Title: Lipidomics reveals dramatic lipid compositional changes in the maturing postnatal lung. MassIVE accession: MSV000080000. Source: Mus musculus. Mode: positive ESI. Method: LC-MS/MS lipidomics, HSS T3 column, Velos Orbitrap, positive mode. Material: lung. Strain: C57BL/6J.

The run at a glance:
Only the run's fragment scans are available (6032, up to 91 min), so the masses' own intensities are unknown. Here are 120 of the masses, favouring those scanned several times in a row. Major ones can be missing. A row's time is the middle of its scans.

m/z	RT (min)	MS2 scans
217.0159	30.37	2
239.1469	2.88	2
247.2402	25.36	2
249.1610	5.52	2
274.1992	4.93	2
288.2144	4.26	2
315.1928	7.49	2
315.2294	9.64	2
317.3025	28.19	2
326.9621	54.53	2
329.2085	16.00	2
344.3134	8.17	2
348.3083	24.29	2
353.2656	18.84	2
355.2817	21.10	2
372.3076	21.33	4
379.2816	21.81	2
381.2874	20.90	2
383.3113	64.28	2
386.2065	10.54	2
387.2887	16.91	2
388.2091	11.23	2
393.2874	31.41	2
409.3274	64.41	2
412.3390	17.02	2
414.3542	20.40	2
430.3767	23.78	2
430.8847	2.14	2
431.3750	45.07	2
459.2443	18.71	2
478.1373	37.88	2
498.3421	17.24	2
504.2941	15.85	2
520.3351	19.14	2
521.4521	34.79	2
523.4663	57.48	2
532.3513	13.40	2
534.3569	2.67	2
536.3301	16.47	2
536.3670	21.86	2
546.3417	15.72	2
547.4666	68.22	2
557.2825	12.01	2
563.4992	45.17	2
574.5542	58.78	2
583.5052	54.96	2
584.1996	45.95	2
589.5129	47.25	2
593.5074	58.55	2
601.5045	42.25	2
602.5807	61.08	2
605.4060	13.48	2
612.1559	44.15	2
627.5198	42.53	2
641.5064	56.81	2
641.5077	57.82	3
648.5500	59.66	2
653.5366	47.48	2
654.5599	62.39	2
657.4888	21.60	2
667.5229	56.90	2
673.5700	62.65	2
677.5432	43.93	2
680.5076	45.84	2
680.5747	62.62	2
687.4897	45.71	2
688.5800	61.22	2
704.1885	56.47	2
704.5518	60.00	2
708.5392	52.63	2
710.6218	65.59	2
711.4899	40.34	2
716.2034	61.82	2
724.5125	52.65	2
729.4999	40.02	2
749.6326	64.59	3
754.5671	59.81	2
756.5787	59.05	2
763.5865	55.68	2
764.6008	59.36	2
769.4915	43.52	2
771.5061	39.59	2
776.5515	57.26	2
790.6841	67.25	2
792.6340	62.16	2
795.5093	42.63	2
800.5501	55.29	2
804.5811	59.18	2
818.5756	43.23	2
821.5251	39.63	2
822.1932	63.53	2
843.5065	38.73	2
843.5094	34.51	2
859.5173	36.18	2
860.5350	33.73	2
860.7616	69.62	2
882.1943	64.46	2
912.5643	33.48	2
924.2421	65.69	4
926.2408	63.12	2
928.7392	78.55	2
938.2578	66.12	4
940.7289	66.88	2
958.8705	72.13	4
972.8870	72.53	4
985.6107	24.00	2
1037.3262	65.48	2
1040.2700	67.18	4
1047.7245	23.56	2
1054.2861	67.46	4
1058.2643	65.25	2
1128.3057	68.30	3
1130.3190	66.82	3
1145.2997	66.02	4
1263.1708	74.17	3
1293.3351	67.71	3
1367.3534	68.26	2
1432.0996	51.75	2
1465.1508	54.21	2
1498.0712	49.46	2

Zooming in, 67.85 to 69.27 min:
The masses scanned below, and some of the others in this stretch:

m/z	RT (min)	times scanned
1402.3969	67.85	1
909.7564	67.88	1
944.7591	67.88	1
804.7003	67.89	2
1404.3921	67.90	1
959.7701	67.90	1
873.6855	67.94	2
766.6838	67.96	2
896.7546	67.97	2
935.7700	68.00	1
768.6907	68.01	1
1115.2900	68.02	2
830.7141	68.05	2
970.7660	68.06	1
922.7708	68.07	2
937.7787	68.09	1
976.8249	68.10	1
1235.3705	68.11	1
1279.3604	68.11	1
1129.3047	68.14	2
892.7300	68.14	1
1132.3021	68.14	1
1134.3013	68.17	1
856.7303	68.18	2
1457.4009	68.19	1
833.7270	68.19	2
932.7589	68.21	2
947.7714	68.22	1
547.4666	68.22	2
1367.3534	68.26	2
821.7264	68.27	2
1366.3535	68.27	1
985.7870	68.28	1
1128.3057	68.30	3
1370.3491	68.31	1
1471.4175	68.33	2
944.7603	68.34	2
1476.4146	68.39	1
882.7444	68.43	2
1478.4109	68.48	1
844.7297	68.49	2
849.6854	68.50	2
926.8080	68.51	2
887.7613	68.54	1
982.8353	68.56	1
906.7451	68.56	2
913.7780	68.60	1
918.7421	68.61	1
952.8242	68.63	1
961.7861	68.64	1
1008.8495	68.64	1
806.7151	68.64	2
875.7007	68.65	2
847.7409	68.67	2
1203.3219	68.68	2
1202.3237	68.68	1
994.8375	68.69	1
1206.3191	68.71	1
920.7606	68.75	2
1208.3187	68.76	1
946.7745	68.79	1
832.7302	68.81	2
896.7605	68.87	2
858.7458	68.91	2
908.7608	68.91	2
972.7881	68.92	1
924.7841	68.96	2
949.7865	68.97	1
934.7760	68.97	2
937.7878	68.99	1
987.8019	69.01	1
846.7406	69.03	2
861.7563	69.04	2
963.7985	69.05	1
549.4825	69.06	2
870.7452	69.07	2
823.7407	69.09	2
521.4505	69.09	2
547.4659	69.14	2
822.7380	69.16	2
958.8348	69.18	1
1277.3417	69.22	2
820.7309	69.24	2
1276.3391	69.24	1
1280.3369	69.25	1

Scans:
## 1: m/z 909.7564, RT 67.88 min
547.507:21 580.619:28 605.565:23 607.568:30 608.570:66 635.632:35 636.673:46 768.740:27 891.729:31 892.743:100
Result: Tentative composition C57H101N2O6+. This ion alone may not settle the call.

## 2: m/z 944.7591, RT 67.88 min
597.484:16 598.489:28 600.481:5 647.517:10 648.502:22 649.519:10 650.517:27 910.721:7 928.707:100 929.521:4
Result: Tentative composition C61H102NO6+.

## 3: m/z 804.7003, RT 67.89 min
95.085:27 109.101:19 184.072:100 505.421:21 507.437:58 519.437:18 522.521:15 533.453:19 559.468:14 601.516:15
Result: Level 3: TG 47:3 | C50H90O6 | [M+NH4]+.
Annotated peaks: 601.516: C39H69O4+ | 559.468: C36H63O4+ | 533.453: C34H61O4+ | 522.521: C34H68NO2+ | 519.437: C33H59O4+ | 507.437: C32H59O4+ | 505.421: C32H57O4+ | 109.101: C8H13+ | 95.085: C7H11+

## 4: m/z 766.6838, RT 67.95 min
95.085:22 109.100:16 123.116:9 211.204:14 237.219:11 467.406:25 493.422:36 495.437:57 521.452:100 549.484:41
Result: Level 3: TG 44:1 | C47H88O6 | [M+NH4]+.
Annotated peaks: 549.484: C35H65O4+ | 521.452: C33H61O4+ | 495.437: C31H59O4+ | 493.422: C31H57O4+ | 467.406: C29H55O4+ | 237.219: C16H29O+ | 211.204: C14H27O+ | 123.116: C9H15+ | 109.100: C8H13+ | 95.085: C7H11+

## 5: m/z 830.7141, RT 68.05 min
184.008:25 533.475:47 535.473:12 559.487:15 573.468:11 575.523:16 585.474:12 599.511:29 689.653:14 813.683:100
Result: Tentative composition C52H96NO6+.

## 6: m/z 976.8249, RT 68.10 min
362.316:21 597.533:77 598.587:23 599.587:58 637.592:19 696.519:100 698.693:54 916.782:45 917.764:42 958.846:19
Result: Tentative composition C63H110NO6+.

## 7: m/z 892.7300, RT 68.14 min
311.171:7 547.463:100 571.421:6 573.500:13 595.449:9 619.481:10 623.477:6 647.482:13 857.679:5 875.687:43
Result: Composition C57H98NO6+; not identified further.

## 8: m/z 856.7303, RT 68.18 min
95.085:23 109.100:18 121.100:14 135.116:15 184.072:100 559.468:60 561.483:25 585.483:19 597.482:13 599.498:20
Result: triacylglycerol; TG 51:5; C54H94O6; [M+NH4]+.
Annotated peaks: 599.498: C39H67O4+ | 597.482: C39H65O4+ | 585.483: C38H65O4+ | 561.483: C36H65O4+ | 559.468: C36H63O4+ | 135.116: C10H15+ | 121.100: C9H13+ | 109.100: C8H13+ | 95.085: C7H11+

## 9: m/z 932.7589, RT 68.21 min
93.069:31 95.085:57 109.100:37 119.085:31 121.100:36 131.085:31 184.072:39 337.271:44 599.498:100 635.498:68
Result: [M+NH4]+ of TG 57:9, C60H98O6 (rule-based lipid annotation).
Annotated peaks: 635.498: C42H67O4+ | 599.498: C39H67O4+ | 337.271: C21H37O3+ | 131.085: C10H11+ | 121.100: C9H13+ | 119.085: C9H11+ | 109.100: C8H13+ | 95.085: C7H11+ | 93.069: C7H9+

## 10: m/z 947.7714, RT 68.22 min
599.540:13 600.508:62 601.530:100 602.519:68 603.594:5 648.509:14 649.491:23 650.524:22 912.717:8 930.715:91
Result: Tentative composition C60H103N2O6+. This ion alone may not settle the call. Estimated probability 0.57.
Annotated peaks: 650.524: C43H70O4+• | 649.491: C41H65N2O4+ | 648.509: C43H68O4+• | 601.530: C43H69O+ | 600.508: C42H66NO+ | 599.540: C43H69N+•

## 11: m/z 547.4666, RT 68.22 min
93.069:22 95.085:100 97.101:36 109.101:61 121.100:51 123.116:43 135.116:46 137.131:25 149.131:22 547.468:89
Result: Composition C35H63O4+; not identified further. Estimated probability 0.97. Class: Glycerolipids.
Annotated peaks: 547.468: precursor | 149.131: C11H17+ | 137.131: C10H17+ | 135.116: C10H15+ | 123.116: C9H15+ | 121.100: C9H13+ | 109.101: C8H13+ | 97.101: C7H13+ | 95.085: C7H11+ | 93.069: C7H9+

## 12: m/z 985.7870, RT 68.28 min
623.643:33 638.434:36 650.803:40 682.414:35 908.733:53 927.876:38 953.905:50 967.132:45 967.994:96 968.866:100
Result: Composition C63H105N2O6+; not identified further. This ion alone may not settle the call.

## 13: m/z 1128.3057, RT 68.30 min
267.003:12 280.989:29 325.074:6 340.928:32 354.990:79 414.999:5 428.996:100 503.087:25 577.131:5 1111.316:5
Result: Likely siloxane background ion. This scan alone may not settle the call. Estimated probability 0.93.

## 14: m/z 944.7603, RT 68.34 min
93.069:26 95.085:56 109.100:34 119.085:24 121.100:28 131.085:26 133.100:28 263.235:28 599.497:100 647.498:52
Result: [M+NH4]+ of TG 58:10, C61H98O6 (rule-based lipid annotation).
Annotated peaks: 647.498: C43H67O4+ | 599.497: C39H67O4+ | 263.235: C18H31O+ | 133.100: C10H13+ | 131.085: C10H11+ | 121.100: C9H13+ | 119.085: C9H11+ | 109.100: C8H13+ | 95.085: C7H11+ | 93.069: C7H9+

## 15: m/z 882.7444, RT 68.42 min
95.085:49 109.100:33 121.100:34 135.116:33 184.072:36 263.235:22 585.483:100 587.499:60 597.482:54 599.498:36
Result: [M+NH4]+ of TG 53:6, C56H96O6 (rule-based lipid annotation).
Annotated peaks: 599.498: C39H67O4+ | 597.482: C39H65O4+ | 587.499: C38H67O4+ | 585.483: C38H65O4+ | 263.235: C18H31O+ | 135.116: C10H15+ | 121.100: C9H13+ | 109.100: C8H13+ | 95.085: C7H11+

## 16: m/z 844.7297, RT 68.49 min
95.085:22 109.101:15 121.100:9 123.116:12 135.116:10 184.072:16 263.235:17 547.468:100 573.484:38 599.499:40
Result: Lipid: TG 50:4 (C53H94O6, [M+NH4]+).
Annotated peaks: 599.499: C39H67O4+ | 573.484: C37H65O4+ | 547.468: C35H63O4+ | 263.235: C18H31O+ | 135.116: C10H15+ | 123.116: C9H15+ | 121.100: C9H13+ | 109.101: C8H13+ | 95.085: C7H11+

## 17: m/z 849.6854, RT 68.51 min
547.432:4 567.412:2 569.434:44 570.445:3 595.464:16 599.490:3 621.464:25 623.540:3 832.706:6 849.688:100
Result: Elutes with scan 16, and the two masses fit one molecule, C53H94O6, as [M+NH4]+ there and [M+Na]+ here. So this ion is probably C53H94NaO6+.

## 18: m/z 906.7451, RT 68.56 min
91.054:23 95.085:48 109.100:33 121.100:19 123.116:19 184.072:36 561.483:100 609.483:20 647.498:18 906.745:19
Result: triacylglycerol; TG 55:8; C58H96O6; [M+NH4]+.
Annotated peaks: 906.745: precursor | 647.498: C43H67O4+ | 609.483: C40H65O4+ | 561.483: C36H65O4+ | 123.116: C9H15+ | 121.100: C9H13+ | 109.100: C8H13+ | 95.085: C7H11+ | 91.054: C7H7+

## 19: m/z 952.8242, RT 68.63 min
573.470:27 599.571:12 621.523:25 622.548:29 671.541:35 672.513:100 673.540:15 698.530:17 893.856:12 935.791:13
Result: Composition C61H110NO6+; not identified further. Estimated probability 0.94. Class: Glycerolipids.
Annotated peaks: 698.530: C43H72NO6+ | 672.513: C41H70NO6+ | 599.571: C41H75O2+ | 573.470: C36H63NO4+•

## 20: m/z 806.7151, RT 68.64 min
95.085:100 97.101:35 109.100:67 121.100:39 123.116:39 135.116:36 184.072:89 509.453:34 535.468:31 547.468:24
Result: [M+NH4]+ of TG 47:2, C50H92O6 (rule-based lipid annotation).
Annotated peaks: 547.468: C35H63O4+ | 535.468: C34H63O4+ | 509.453: C32H61O4+ | 135.116: C10H15+ | 123.116: C9H15+ | 121.100: C9H13+ | 109.100: C8H13+ | 97.101: C7H13+ | 95.085: C7H11+

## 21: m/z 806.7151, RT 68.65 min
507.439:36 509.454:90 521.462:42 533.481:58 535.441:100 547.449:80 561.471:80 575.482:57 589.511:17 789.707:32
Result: Composition C50H96NO6+; not identified further.

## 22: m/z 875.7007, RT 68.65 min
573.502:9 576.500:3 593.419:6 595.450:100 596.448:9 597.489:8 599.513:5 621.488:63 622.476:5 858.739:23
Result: Composition C55H96NaO6+; not identified further. This scan alone may not settle the call.

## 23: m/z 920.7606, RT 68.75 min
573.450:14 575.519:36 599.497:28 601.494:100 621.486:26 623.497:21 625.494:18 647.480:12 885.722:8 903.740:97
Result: Lipid: TG 56:8 (C59H98O6, [M+NH4]+).
Annotated peaks: 903.740: C59H99O6+ loss of NH3 | 601.494: C42H65O2+ | 599.497: C39H67O4+ | 575.519: C34H71O6+ | 573.450: C39H59NO2+•

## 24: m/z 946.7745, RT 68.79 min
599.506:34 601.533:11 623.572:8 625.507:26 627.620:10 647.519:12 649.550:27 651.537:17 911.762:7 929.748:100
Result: Tentative composition C61H104NO6+.

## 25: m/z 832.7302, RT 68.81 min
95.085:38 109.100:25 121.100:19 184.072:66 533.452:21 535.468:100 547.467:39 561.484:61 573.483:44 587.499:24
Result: Level 3: TG 49:3 | C52H94O6 | [M+NH4]+.
Annotated peaks: 587.499: C38H67O4+ | 573.483: C37H65O4+ | 561.484: C36H65O4+ | 547.467: C35H63O4+ | 535.468: C34H63O4+ | 533.452: C34H61O4+ | 121.100: C9H13+ | 109.100: C8H13+ | 95.085: C7H11+

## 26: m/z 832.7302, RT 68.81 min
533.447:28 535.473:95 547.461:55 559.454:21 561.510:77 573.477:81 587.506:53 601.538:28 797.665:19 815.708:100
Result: Composition C52H98NO6+; not identified further. Estimated probability 0.97. Class: Glycerolipids.
Annotated peaks: 815.708: C52H95O6+ loss of NH3 | 561.510: C36H67NO3+• | 559.454: C35H61NO4+•

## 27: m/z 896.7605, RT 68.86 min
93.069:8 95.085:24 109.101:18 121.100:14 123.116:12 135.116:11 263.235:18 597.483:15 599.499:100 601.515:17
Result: Level 3: TG 54:6 | C57H98O6 | [M+NH4]+.
Annotated peaks: 601.515: C39H69O4+ | 599.499: C39H67O4+ | 597.483: C39H65O4+ | 263.235: C18H31O+ | 135.116: C10H15+ | 123.116: C9H15+ | 121.100: C9H13+ | 109.101: C8H13+ | 95.085: C7H11+ | 93.069: C7H9+

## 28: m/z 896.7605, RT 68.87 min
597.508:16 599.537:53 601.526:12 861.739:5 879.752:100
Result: Composition C57H102NO6+; not identified further.

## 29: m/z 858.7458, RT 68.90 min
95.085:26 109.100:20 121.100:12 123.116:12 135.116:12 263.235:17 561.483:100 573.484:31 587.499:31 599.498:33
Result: Level 3: TG 51:4 | C54H96O6 | [M+NH4]+.
Annotated peaks: 599.498: C39H67O4+ | 587.499: C38H67O4+ | 573.484: C37H65O4+ | 561.483: C36H65O4+ | 263.235: C18H31O+ | 135.116: C10H15+ | 123.116: C9H15+ | 121.100: C9H13+ | 109.100: C8H13+ | 95.085: C7H11+

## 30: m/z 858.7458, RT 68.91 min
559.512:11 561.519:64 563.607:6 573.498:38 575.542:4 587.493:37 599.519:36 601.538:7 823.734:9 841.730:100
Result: Tentative composition C54H100NO6+.

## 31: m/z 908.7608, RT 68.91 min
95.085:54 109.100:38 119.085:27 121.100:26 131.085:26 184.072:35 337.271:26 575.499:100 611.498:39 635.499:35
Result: Level 3: TG 55:7 | C58H98O6 | [M+NH4]+.
Annotated peaks: 635.499: C42H67O4+ | 611.498: C40H67O4+ | 575.499: C37H67O4+ | 337.271: C21H37O3+ | 131.085: C10H11+ | 121.100: C9H13+ | 119.085: C9H11+ | 109.100: C8H13+ | 95.085: C7H11+

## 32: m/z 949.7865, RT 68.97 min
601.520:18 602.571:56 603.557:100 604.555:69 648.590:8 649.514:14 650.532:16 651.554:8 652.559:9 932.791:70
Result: Tentative composition C60H105N2O6+. This ion alone may not settle the call. Estimated probability 0.70.
Annotated peaks: 932.791: C60H104N2O5+• | 650.532: C39H72NO6+ | 649.514: C43H69O4+ | 604.555: C43H72O+• | 603.557: C42H71N2+ | 602.571: C39H74N2O2+• | 601.520: C42H67NO+•

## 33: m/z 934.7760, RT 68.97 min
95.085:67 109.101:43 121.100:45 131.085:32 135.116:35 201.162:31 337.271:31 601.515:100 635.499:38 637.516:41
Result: Lipid: TG 57:8 (C60H100O6, [M+NH4]+).
Annotated peaks: 637.516: C42H69O4+ | 635.499: C42H67O4+ | 601.515: C39H69O4+ | 337.271: C21H37O3+ | 201.162: C15H21+ | 135.116: C10H15+ | 131.085: C10H11+ | 121.100: C9H13+ | 109.101: C8H13+ | 95.085: C7H11+

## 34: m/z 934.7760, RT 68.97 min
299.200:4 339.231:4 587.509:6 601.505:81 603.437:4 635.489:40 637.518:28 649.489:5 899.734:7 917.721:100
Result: Composition C60H104NO6+; not identified further.

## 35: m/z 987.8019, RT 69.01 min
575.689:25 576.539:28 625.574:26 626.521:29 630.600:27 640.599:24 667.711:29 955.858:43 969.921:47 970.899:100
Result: Tentative composition C63H107N2O6+. This ion alone may not settle the call.

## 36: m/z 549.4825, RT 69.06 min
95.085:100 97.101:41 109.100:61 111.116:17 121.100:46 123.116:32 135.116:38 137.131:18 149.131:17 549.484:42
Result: Composition C35H65O4+; not identified further. Estimated probability 0.99. Class: Glycerolipids.
Annotated peaks: 549.484: precursor | 149.131: C11H17+ | 137.131: C10H17+ | 135.116: C10H15+ | 123.116: C9H15+ | 121.100: C9H13+ | 111.116: C8H15+ | 109.100: C8H13+ | 97.101: C7H13+ | 95.085: C7H11+

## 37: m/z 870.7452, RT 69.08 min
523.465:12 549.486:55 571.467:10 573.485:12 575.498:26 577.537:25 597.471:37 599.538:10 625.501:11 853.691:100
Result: Composition C55H100NO6+; not identified further. Estimated probability 1.00. Class: Glycerolipids.
Annotated peaks: 625.501: C40H67NO4+• | 597.471: C38H63NO4+• | 575.498: C37H67O4+ | 573.485: C37H65O4+ | 571.467: C37H63O4+ | 549.486: C35H65O4+

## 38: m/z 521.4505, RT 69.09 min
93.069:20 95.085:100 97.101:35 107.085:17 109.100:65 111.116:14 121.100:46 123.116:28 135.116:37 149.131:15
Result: C33H61O4+; most likely C33H62O5 as [M+H-H2O]+. No structure assigned. Estimated probability 0.95. Class: Glycerolipids.
Annotated peaks: 149.131: C11H17+ | 135.116: C10H15+ | 123.116: C9H15+ | 121.100: C9H13+ | 111.116: C8H15+ | 109.100: C8H13+ | 107.085: C8H11+ | 97.101: C7H13+ | 95.085: C7H11+ | 93.069: C7H9+

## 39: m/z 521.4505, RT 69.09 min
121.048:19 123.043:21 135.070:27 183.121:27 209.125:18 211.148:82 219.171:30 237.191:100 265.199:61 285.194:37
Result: Composition C33H61O4+; not identified further. This scan alone may not settle the call.

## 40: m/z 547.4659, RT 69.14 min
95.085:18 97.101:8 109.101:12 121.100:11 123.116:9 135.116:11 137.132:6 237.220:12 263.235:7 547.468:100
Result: C35H63O4+; most likely C35H64O5 as [M+H-H2O]+. No structure assigned. Estimated probability 0.92. Class: Glycerolipids.
Annotated peaks: 547.468: precursor | 263.235: C18H31O+ | 237.220: C16H29O+ | 137.132: C10H17+ | 135.116: C10H15+ | 123.116: C9H15+ | 121.100: C9H13+ | 109.101: C8H13+ | 97.101: C7H13+ | 95.085: C7H11+

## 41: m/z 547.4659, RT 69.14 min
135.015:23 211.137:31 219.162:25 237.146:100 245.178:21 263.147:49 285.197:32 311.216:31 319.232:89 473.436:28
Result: Composition C35H63O4+; not identified further. This scan alone may not settle the call. Some main peaks are unassigned, so the spectrum may be mixed.

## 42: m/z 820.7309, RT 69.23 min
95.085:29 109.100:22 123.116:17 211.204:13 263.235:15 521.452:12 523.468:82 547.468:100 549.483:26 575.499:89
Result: Level 3: TG 48:2 | C51H94O6 | [M+NH4]+.
Annotated peaks: 575.499: C37H67O4+ | 549.483: C35H65O4+ | 547.468: C35H63O4+ | 523.468: C33H63O4+ | 521.452: C33H61O4+ | 263.235: C18H31O+ | 211.204: C14H27O+ | 123.116: C9H15+ | 109.100: C8H13+ | 95.085: C7H11+

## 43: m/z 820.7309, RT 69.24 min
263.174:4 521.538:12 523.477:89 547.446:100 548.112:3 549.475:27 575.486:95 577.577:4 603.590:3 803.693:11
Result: Composition C51H98NO6+; not identified further.

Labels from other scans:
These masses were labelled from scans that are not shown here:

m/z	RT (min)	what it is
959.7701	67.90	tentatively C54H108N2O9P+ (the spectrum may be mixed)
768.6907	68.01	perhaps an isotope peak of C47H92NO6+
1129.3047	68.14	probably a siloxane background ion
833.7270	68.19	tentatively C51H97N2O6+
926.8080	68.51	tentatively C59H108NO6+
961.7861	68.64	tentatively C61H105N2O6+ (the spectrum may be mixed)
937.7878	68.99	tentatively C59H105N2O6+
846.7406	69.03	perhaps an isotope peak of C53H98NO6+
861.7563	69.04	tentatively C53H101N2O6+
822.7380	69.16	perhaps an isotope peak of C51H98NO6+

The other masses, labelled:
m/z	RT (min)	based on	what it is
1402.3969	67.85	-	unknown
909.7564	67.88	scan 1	tentatively C57H101N2O6+
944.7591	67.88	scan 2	tentatively C61H102NO6+
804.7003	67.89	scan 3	TG 47:3, C50H90O6 [M+NH4]+
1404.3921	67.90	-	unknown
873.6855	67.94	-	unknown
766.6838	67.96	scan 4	TG 44:1, C47H88O6 [M+NH4]+
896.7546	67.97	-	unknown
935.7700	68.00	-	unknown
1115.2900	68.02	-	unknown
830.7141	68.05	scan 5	tentatively C52H96NO6+
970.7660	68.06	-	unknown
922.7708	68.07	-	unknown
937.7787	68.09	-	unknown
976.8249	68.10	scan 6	tentatively C63H110NO6+
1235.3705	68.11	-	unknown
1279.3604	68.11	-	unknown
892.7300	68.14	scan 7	probably C57H98NO6+
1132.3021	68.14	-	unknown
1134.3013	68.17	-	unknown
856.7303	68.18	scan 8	TG 51:5, C54H94O6 [M+NH4]+
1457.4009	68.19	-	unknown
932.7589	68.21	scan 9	TG 57:9, C60H98O6 [M+NH4]+
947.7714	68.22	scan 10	tentatively C60H103N2O6+
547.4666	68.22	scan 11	C35H63O4+
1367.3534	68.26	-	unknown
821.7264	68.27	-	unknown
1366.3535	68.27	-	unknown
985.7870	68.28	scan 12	probably C63H105N2O6+
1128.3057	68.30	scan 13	probably a siloxane background ion
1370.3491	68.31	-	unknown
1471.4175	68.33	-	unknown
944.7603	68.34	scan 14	TG 58:10, C61H98O6 [M+NH4]+
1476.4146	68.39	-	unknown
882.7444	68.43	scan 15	TG 53:6, C56H96O6 [M+NH4]+
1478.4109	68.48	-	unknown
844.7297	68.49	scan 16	TG 50:4, C53H94O6 [M+NH4]+
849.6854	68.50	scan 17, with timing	probably [M+Na]+ of the molecule that gives 844.7297 (TG 50:4)
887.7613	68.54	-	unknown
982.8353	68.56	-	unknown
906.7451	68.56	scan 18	TG 55:8, C58H96O6 [M+NH4]+
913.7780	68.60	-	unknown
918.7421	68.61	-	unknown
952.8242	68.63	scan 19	C61H110NO6+
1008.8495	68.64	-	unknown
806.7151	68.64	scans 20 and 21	TG 47:2, C50H92O6 [M+NH4]+
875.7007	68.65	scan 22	probably C55H96NaO6+
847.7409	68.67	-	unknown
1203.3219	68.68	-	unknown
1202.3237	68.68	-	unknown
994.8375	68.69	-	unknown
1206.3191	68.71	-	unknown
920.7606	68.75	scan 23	TG 56:8, C59H98O6 [M+NH4]+
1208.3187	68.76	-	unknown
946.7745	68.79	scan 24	tentatively C61H104NO6+
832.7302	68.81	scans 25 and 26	TG 49:3, C52H94O6 [M+NH4]+
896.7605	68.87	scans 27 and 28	TG 54:6, C57H98O6 [M+NH4]+
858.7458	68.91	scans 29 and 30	TG 51:4, C54H96O6 [M+NH4]+
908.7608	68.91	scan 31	TG 55:7, C58H98O6 [M+NH4]+
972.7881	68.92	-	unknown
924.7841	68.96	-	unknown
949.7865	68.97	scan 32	tentatively C60H105N2O6+
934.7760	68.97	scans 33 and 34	TG 57:8, C60H100O6 [M+NH4]+
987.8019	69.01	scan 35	tentatively C63H107N2O6+
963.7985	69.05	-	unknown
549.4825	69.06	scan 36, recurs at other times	C35H65O4+ (perhaps background, or a peak's tail)
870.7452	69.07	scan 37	C55H100NO6+
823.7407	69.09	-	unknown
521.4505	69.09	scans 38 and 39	probably C33H62O5 [M+H-H2O]+
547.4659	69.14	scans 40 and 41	probably C35H64O5 [M+H-H2O]+
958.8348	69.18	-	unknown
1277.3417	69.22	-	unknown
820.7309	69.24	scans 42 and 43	TG 48:2, C51H94O6 [M+NH4]+
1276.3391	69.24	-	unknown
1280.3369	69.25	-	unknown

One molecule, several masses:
- At 68.49 min, 2 masses probably come from one molecule, TG 50:4 (C53H94O6): 844.7297 [M+NH4]+ and 849.6854 [M+Na]+.